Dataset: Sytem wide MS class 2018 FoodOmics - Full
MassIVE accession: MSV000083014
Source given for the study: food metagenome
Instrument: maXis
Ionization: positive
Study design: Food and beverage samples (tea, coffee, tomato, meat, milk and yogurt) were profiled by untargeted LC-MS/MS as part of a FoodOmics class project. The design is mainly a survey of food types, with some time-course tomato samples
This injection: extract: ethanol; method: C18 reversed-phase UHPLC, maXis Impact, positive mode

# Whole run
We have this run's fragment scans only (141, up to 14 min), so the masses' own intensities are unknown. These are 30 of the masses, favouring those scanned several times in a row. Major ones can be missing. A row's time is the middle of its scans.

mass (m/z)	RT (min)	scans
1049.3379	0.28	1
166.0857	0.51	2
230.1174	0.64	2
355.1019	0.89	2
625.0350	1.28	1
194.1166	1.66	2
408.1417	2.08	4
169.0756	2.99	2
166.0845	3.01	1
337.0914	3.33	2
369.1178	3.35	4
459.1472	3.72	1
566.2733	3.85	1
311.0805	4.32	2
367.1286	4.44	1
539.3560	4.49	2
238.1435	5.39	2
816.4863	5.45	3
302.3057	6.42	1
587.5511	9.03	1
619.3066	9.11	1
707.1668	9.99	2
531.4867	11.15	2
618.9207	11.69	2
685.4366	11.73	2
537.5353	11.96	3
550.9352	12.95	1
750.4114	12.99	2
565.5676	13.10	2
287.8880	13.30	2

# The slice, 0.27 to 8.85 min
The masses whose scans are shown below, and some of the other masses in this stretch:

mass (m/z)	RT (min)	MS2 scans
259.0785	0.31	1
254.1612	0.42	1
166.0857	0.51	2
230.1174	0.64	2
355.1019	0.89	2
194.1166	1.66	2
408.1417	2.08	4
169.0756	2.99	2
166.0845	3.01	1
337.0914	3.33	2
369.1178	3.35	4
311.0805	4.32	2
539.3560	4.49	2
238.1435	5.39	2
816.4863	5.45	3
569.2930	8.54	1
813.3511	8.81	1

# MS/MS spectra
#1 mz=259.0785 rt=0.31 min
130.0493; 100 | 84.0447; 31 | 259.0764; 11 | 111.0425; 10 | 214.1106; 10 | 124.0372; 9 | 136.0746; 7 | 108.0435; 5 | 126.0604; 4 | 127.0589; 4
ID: By mass alone: 130.0493 C5H8NO3+, 84.0447 C4H6NO+. Formula: undetermined. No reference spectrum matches.

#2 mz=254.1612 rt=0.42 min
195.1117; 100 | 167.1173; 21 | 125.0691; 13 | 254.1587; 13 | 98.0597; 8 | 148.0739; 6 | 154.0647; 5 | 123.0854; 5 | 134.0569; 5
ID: Fragment formulas: 195.1117 C10H15N2O2+, 167.1173 C9H15N2O+, 98.0597 C5H8NO+. Tentatively Verpacamide A, NC(N)=NCCCC1NC(=O)C2CCCN2C1=O or a related isomer (C11H19N5O2, [M+H]+). Likely class: Carboxylic acids and derivatives.

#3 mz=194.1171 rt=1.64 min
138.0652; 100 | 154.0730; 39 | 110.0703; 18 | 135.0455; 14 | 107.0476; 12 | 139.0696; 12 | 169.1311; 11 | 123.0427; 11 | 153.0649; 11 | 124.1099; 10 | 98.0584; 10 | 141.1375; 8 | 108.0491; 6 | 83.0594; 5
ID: Best ion formula, uncertain: C11H16NO2+. Another ion of the same compound would help confirm this. Some main peaks are unassigned, so the spectrum may be mixed.

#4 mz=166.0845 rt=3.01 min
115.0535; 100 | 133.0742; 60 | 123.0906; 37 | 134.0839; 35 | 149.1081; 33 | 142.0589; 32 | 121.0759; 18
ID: Formula: undetermined. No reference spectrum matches.

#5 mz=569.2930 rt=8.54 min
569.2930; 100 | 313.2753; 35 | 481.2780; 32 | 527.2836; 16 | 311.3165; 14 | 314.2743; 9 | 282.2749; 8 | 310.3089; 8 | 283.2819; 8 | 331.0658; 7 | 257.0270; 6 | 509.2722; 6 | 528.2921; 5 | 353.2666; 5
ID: Neutral losses: C2H2O to 527.2836, C2H4O2 to 509.2722. Likely formula C27H46O11 ([M+Na]+, ion C27H46NaO11+).

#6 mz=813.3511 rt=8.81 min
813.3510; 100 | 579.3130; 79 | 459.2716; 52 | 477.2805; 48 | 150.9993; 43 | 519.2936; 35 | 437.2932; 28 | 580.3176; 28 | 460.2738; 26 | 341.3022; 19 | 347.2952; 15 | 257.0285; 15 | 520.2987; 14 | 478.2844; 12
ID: Fragments: 347.2952 C23H39O2+, 341.3022 C21H41O3+, 257.0285 C10H9O8+, 150.9993 C5H4NaO4+. Tentatively CCCCCCCCCCCCCCCCCC(=O)OCC(COC(=O)C(OC(C)=O)C(OC(C)=O)C(=O)O)OC(=O)C(OC(C)=O)C(OC(C)=O)C(=O)O or a related isomer (C37H58O18, [M+Na]+).

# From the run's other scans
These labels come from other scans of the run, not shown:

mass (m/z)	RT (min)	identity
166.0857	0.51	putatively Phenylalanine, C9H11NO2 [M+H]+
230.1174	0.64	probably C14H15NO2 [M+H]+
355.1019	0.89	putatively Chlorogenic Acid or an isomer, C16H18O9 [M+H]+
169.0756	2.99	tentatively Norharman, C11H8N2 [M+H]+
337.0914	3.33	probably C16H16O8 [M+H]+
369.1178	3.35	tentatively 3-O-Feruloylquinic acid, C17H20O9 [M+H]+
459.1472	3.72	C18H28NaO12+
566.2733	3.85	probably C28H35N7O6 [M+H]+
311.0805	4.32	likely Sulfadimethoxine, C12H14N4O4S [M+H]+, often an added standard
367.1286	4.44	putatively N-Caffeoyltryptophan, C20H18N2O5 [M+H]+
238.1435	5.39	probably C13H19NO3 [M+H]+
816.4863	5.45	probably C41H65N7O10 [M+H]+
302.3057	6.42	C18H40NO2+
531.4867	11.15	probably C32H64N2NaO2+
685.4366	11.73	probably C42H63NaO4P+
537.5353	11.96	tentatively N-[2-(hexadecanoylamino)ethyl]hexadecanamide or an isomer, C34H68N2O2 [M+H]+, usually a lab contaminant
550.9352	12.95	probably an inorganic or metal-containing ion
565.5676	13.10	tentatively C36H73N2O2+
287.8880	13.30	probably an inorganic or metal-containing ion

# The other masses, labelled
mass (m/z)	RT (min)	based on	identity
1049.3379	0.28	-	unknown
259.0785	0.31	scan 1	unknown
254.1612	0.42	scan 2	tentatively Verpacamide A or an isomer, C11H19N5O2 [M+H]+
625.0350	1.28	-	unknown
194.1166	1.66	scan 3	tentatively C11H16NO2+ (the spectrum may be mixed)
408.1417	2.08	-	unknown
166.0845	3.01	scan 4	unknown
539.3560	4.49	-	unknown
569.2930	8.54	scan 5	probably C27H46O11 [M+Na]+
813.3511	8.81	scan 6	tentatively CCCCCCCCCCCCCCCCCC(=O)OCC(COC(=O)C(OC(C)=O)C(OC(C)=O)C(=O)O)OC(=O)C(OC(C)=O)C(OC(C)=O)C(=O)O or an isomer, C37H58O18 [M+Na]+
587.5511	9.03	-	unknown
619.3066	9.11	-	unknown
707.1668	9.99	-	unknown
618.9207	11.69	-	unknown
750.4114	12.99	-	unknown